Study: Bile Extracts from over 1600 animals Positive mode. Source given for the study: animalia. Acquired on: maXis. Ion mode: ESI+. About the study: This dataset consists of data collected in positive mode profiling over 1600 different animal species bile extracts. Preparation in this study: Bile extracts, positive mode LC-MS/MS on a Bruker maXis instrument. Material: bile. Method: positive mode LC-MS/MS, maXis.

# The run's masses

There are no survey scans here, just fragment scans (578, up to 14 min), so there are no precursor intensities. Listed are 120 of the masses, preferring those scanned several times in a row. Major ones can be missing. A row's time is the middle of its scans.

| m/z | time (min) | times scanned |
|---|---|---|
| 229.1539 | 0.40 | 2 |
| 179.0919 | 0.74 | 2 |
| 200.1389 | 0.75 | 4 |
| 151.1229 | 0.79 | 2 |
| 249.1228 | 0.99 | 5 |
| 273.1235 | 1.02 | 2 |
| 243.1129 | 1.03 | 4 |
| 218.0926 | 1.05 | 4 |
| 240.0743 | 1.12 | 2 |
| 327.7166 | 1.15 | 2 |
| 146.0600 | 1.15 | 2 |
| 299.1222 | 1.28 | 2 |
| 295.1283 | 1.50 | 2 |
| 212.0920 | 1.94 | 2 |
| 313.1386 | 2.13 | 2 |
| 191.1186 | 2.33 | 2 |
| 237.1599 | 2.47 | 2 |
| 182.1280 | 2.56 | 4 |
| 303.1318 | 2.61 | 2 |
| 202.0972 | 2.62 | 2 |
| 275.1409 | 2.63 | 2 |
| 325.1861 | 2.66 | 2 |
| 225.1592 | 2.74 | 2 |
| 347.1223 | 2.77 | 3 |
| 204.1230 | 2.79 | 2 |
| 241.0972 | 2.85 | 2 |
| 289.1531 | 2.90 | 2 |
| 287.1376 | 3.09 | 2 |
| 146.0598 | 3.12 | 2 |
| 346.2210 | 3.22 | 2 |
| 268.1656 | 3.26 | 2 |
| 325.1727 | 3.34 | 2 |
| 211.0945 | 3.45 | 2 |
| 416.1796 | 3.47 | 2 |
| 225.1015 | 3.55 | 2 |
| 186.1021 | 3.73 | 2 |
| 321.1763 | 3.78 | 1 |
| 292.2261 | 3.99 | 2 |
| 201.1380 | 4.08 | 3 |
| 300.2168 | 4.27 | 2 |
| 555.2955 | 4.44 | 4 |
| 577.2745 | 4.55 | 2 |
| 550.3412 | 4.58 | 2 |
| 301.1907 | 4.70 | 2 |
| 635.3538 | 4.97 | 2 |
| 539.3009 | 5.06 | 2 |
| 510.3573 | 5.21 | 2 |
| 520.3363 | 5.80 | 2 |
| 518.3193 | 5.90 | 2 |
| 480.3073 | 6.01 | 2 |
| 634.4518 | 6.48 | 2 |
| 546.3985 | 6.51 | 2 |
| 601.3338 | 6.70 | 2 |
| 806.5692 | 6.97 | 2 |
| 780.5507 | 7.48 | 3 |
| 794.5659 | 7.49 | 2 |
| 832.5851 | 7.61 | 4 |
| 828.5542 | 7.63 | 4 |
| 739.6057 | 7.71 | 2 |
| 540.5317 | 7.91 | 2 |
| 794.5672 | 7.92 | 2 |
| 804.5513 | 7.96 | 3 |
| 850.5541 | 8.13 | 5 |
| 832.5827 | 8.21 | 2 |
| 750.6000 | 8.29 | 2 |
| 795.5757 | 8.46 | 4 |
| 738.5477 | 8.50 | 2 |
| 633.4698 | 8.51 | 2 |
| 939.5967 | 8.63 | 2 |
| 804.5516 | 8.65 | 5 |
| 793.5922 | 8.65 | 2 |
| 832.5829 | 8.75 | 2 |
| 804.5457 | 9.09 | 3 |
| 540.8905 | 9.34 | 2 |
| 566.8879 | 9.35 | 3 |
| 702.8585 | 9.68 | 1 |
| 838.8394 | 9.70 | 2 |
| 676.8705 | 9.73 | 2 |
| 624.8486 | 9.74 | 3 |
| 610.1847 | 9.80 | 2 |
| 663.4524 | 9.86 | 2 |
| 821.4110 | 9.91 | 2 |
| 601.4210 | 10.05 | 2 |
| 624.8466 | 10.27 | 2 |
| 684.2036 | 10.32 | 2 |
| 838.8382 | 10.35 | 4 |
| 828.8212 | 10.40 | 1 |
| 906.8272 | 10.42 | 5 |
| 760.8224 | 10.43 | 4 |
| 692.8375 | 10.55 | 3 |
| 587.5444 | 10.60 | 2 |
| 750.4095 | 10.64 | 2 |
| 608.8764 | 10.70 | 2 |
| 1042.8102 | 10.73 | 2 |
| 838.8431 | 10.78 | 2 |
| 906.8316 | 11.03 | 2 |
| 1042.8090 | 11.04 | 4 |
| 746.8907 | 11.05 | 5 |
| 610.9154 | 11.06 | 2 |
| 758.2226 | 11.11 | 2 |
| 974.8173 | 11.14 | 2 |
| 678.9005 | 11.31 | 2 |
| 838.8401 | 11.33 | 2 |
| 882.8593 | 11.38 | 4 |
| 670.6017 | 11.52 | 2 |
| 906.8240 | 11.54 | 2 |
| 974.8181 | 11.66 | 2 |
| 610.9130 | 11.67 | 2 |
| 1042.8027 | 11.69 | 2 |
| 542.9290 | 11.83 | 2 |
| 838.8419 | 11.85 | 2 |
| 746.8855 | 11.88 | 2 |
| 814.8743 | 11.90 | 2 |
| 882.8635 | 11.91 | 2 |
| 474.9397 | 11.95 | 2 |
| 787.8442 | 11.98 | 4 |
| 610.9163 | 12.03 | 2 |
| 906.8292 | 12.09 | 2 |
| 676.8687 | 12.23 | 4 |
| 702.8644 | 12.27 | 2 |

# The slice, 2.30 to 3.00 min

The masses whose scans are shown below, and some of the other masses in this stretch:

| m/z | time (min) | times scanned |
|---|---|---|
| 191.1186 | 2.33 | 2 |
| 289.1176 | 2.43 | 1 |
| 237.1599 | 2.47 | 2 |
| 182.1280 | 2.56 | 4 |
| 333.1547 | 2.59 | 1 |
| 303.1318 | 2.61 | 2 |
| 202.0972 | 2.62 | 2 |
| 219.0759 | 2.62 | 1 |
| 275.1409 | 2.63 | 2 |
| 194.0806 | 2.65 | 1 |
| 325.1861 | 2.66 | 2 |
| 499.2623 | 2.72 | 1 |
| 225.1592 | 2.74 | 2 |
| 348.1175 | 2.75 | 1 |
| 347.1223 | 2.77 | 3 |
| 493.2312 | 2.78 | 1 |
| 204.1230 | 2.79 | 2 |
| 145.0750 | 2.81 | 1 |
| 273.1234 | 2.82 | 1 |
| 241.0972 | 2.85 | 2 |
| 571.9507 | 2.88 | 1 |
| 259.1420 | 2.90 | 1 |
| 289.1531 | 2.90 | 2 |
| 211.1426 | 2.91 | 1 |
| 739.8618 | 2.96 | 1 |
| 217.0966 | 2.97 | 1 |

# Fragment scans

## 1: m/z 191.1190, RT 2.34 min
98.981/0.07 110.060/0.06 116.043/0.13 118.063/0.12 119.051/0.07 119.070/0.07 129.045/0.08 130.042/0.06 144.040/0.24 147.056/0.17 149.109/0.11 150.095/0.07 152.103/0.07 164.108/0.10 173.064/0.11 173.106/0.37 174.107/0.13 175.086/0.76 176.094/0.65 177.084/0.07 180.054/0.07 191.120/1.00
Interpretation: Precursor loses HCN to 164.108, C2H2O to 149.109. Tentative formulas, best first: C11H15N2O+ 0.16. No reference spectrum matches.

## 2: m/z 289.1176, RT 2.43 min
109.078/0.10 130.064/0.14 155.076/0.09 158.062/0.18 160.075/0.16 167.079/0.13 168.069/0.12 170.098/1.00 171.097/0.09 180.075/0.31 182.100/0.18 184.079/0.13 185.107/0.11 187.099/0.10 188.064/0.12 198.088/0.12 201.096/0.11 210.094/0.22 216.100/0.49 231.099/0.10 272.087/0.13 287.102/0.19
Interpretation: Likely formula C15H16N2O4 ([M+H]+, ion C15H17N2O4+). Some main peaks are unassigned, so the spectrum may be mixed.

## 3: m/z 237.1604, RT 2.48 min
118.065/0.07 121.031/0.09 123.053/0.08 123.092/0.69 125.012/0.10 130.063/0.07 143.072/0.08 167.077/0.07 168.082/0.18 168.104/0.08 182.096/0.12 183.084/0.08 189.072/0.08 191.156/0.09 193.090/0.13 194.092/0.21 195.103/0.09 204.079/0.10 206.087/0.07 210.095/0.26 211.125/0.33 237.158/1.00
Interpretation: Precursor loses CH2O2 to 191.156. By mass alone: 123.092 C7H11N2+, 118.065 C8H8N+. No formula scored well. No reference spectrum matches.

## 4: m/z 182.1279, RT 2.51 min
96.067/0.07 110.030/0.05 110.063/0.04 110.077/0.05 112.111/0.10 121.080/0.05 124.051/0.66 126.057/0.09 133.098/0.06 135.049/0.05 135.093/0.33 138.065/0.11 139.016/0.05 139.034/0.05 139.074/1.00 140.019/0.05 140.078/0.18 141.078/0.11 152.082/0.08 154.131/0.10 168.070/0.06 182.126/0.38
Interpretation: Ion formula probably C9H16N3O+. The call may need more than this one scan.
Fragment ions: 112.111 C7H14N+ loss of C2H2N2O; 124.051 C5H6N3O+ loss of C4H10; 138.065 C6H8N3O+ loss of C3H8; 152.082 C7H10N3O+ loss of C2H6; 182.126 C9H16N3O+ precursor

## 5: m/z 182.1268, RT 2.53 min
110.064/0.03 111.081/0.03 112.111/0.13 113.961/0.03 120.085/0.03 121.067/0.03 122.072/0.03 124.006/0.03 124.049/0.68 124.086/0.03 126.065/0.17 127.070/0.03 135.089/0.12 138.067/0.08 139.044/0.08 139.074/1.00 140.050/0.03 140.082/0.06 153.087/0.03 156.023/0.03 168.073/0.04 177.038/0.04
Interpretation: Likely formula C9H15N3O ([M+H]+, ion C9H16N3O+).
Fragment ions: 112.111 C7H14N+ loss of C2H2N2O; 124.049 C5H6N3O+ loss of C4H10; 126.065 C5H8N3O+ loss of C4H8; 135.089 C8H11N2+ loss of CH5NO; 140.082 C6H10N3O+ loss of C3H6

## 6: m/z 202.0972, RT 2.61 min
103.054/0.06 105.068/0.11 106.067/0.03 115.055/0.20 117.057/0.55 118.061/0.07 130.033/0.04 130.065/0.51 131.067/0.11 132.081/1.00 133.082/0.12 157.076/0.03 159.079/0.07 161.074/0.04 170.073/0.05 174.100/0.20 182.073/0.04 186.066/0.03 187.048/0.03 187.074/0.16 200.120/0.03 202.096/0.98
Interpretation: Ion formula C11H12N3O+; adduct and structure open.
Fragment ions: 103.054 C8H7+ loss of C3H5N3O; 105.068 C8H9+ loss of C3H3N3O; 115.055 C9H7+ loss of C2H5N3O; 130.065 C9H8N+ loss of C2H4N2O; 132.081 C9H10N+ loss of C2H2N2O; 202.096 C11H12N3O+ precursor

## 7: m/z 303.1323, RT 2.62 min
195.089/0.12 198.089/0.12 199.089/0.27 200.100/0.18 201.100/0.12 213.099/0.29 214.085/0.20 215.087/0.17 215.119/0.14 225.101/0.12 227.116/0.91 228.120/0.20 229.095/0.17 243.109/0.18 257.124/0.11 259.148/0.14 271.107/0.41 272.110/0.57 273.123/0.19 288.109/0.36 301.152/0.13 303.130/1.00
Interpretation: Ion formula probably C16H19N2O4+.
Fragment ions: 198.089 C13H12NO+; 201.100 C12H13N2O+; 214.085 C13H12NO2+ loss of C3H7NO2; 225.101 C14H13N2O+ loss of C2H6O3; 227.116 C14H15N2O+ loss of C2H4O3; 229.095 C13H13N2O2+ loss of C3H6O2; 243.109 C14H15N2O2+ loss of C2H4O2; 271.107 C15H15N2O3+ loss of CH4O; 273.123 C15H17N2O3+ loss of CH2O; 303.130 C16H19N2O4+ precursor

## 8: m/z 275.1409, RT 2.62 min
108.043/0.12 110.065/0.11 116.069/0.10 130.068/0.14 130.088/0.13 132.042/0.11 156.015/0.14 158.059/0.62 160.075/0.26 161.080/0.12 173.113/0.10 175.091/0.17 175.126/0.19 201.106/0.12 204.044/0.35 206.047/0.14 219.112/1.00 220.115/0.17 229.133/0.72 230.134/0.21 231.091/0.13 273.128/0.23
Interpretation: By mass alone: 116.069 C5H10NO2+. Tentative formulas, best first: C15H19N2O3+ 0.22. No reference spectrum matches.

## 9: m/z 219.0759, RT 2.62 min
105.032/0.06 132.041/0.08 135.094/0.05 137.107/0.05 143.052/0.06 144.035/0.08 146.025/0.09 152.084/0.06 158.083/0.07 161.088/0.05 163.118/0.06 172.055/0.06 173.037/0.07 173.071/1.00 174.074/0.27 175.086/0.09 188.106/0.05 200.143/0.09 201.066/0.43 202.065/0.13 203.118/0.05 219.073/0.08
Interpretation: Likely formula C11H10N2O3 ([M+H]+, ion C11H11N2O3+).
Fragment ions: 105.032 C7H5O+; 173.071 C10H9N2O+ loss of CH2O2; 175.086 C10H11N2O+ loss of CO2; 201.066 C11H9N2O2+ loss of H2O; 219.073 C11H11N2O3+ precursor

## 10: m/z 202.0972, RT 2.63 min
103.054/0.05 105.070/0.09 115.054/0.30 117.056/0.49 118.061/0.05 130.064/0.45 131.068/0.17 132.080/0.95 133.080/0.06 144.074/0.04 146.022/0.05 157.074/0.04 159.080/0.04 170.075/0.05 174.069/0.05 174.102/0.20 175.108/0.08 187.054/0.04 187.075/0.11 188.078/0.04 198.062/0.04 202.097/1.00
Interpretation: Ion formula C11H12N3O+; adduct and structure open.
Fragment ions: 103.054 C8H7+ loss of C3H5N3O; 105.070 C8H9+ loss of C3H3N3O; 115.054 C9H7+ loss of C2H5N3O; 130.064 C9H8N+ loss of C2H4N2O; 132.080 C9H10N+ loss of C2H2N2O; 157.074 C10H9N2+ loss of CH3NO; 174.102 C10H12N3+ loss of CO; 202.097 C11H12N3O+ precursor

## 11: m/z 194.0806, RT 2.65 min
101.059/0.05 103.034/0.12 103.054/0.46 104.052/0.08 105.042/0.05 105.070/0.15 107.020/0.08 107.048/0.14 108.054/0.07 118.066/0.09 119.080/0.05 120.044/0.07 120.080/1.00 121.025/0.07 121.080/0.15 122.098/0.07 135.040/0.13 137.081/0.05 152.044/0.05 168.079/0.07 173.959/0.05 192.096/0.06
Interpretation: Tentatively N-Formyl-phenylalanine, O=CNC(Cc1ccccc1)C(=O)O (C10H11NO3, [M+H]+).
Fragment ions: 101.059 C5H9O2+ loss of C5H3NO; 103.054 C8H7+ loss of C2H5NO3; 105.070 C8H9+ loss of C2H3NO3; 107.048 C7H7O+ loss of C3H5NO2; 118.066 C8H8N+ loss of C2H4O3; 120.044 C7H6NO+ loss of C3H6O2; 120.080 C8H10N+ loss of C2H2O3
Candidates for C10H11NO3 [M+H]+, with the chance of each: N-Formyl-phenylalanine, O=CNC(Cc1ccccc1)C(=O)O: 65%; (2-formamido-1-phenylethyl) formate, O=CNCC(OC=O)c1ccccc1: 3%; other: 32%

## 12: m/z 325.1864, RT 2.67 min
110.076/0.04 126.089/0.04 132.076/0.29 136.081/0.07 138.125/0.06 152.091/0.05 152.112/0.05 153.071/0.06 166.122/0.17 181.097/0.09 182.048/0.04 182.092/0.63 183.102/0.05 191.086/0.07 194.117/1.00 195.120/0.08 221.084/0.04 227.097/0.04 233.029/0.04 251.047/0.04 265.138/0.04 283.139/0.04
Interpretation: Tentative formulas, best first: C15H25N4O4+ 0.10. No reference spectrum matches.

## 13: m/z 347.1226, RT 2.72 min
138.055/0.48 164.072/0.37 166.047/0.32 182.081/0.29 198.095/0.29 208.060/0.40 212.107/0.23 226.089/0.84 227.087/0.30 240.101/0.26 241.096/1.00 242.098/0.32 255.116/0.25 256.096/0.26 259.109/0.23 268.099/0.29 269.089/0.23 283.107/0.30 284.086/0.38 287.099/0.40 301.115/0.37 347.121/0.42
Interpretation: Likely formula C17H18N2O6 ([M+H]+, ion C17H19N2O6+).
Fragment ions: 138.055 C7H8NO2+; 182.081 C9H12NO3+; 208.060 C10H10NO4+; 212.107 C14H14NO+; 240.101 C15H14NO2+; 241.096 C14H13N2O2+; 256.096 C15H14NO3+ loss of C2H5NO3; 269.089 C15H13N2O3+ loss of C2H6O3; 283.107 C16H15N2O3+ loss of CH2O2 + H2O; 287.099 C15H15N2O4+ loss of C2H4O2; 301.115 C16H17N2O4+ loss of CH2O2; 347.121 C17H19N2O6+ precursor

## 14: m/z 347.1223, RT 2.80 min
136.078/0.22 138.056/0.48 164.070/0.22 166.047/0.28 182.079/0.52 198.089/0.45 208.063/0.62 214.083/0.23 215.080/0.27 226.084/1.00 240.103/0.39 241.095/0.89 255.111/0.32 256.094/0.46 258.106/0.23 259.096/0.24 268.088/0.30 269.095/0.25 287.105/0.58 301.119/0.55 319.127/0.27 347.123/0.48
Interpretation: Likely formula C17H18N2O6 ([M+H]+, ion C17H19N2O6+).
Fragment ions: 138.056 C7H8NO2+; 164.070 C9H10NO2+; 166.047 C8H8NO3+; 182.079 C9H12NO3+; 198.089 C13H12NO+; 214.083 C13H12NO2+; 215.080 C12H11N2O2+; 226.084 C14H12NO2+; 240.103 C15H14NO2+; 241.095 C14H13N2O2+; 255.111 C15H15N2O2+ loss of C2H4O4; 256.094 C15H14NO3+ loss of C2H5NO3; 259.096 C15H15O4+ loss of C2H4N2O2; 301.119 C16H17N2O4+ loss of CH2O2; 319.127 C16H19N2O5+ loss of CO; 347.123 C17H19N2O6+ precursor

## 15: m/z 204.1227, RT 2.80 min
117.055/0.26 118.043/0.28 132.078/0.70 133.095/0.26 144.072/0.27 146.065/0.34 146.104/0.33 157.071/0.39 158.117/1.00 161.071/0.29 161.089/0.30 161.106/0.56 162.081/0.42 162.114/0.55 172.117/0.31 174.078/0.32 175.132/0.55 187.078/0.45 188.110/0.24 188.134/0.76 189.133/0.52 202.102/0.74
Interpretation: Ion formula probably C9H18NO4+. Some main peaks are unassigned, so the spectrum may be mixed.

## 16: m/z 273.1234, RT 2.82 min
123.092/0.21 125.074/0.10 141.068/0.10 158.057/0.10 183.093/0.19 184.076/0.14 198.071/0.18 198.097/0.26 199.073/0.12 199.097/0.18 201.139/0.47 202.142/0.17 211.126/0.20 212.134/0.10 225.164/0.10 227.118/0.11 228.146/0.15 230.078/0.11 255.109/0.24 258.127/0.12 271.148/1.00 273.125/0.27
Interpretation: Ion formula probably C15H17N2O3+. This scan alone may not settle the call.

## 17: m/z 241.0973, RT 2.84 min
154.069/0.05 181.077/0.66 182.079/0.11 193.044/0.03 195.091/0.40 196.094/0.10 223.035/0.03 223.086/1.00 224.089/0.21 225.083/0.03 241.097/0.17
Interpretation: Ion formula probably C14H13N2O2+. May be an in-source fragment.
Fragment ions: 195.091 C13H11N2+ loss of CH2O2; 223.086 C14H11N2O+ loss of H2O; 241.097 C14H13N2O2+ precursor

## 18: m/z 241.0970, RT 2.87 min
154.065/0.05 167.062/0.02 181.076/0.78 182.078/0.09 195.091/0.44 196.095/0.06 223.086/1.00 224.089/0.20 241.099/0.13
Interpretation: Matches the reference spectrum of 3-(9H-pyrido(3,4-b)indol-1-yl)propanoic acid. Formula C14H12N2O2, ion [M+H]+, structure c1cc2c([nH]c3ccccc32)c(CCC(=O)O)n1.
Fragment ions: 154.065 C11H8N+ loss of C3H5NO2; 181.076 C12H9N2+ (*Cc1nccc2c1[nH]c1ccccc12); 195.091 C13H11N2+ loss of CH2O2; 223.086 C14H11N2O+ loss of H2O

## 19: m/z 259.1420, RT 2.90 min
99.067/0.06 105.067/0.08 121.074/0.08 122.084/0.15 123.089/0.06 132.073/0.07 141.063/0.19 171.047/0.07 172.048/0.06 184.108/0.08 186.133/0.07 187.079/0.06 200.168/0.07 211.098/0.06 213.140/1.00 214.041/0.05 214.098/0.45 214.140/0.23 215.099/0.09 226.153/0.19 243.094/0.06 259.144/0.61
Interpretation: Ion formula probably C15H19N2O2+.

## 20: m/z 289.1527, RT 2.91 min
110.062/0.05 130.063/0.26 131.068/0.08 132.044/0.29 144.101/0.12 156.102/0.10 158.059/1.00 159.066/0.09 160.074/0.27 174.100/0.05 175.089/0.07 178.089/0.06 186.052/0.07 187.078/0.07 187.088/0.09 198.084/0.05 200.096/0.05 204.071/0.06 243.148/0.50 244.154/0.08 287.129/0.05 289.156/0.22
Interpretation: Likely formula C16H20N2O3 ([M+H]+, ion C16H21N2O3+).
Fragment ions: 132.044 C8H6NO+; 144.101 C7H14NO2+; 156.102 C8H14NO2+; 158.059 C10H8NO+; 160.074 C10H10NO+; 243.148 C15H19N2O+ loss of CH2O2; 289.156 C16H21N2O3+ precursor
Candidates for C16H20N2O3 [M+H]+, with the chance of each: CC(C)CC1NC(C(=O)O)CC12C(=O)Nc1ccccc12 (in silico): 18%; other: 82%

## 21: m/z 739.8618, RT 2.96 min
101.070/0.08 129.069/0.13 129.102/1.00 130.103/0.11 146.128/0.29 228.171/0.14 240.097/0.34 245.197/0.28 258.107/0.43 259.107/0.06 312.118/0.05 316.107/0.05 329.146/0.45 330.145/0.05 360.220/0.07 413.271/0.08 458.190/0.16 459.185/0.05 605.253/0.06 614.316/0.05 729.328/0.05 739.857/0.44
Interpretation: By mass alone: 146.128 C6H16N3O+, 101.070 C4H9N2O+. No formula scored well. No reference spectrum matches.

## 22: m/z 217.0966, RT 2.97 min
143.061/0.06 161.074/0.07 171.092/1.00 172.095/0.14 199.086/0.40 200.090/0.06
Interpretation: Likely formula C12H12N2O2 ([M+H]+, ion C12H13N2O2+). Class: Diazanaphthalenes.
Fragment ions: 143.061 C9H7N2+ loss of C3H6O2; 171.092 C11H11N2+ loss of CH2O2; 199.086 C12H11N2O+ loss of H2O
Candidates for C12H12N2O2 [M+H]+, with the chance of each: 3-(4-methylquinazolin-2-yl)propanoic acid, Cc1nc(CCC(=O)O)nc2ccccc12: 16%; other: 84%

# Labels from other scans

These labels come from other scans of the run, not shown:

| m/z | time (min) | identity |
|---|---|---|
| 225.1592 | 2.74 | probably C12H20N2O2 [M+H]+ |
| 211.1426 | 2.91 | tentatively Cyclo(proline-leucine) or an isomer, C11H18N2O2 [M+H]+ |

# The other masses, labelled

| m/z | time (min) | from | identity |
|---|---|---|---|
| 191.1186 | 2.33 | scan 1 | unassigned |
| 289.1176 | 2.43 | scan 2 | probably C15H16N2O4 [M+H]+ (the spectrum may be mixed) |
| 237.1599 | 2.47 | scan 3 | unassigned |
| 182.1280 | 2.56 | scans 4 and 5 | probably C9H15N3O [M+H]+ |
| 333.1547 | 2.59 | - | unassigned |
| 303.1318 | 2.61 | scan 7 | tentatively C16H19N2O4+ |
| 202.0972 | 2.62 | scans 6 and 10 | C11H12N3O+ |
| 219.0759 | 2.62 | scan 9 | probably C11H10N2O3 [M+H]+ |
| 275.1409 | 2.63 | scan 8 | unassigned |
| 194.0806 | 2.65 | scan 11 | tentatively N-Formyl-phenylalanine, C10H11NO3 [M+H]+ |
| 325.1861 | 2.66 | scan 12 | unassigned |
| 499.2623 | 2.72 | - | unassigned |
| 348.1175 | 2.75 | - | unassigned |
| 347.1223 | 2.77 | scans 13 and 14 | probably C17H18N2O6 [M+H]+ |
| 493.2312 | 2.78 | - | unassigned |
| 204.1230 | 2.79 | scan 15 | tentatively C9H18NO4+ (the spectrum may be mixed) |
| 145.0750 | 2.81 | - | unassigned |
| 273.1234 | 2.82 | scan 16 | tentatively C15H17N2O3+ |
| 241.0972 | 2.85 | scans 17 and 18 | putatively 3-(9H-pyrido(3,4-b)indol-1-yl)propanoic acid, C14H12N2O2 [M+H]+ |
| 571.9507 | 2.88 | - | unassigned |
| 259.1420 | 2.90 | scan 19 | tentatively C15H19N2O2+ |
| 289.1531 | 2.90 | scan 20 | probably C16H20N2O3 [M+H]+ |
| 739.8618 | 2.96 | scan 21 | unassigned |
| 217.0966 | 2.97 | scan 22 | probably C12H12N2O2 [M+H]+ |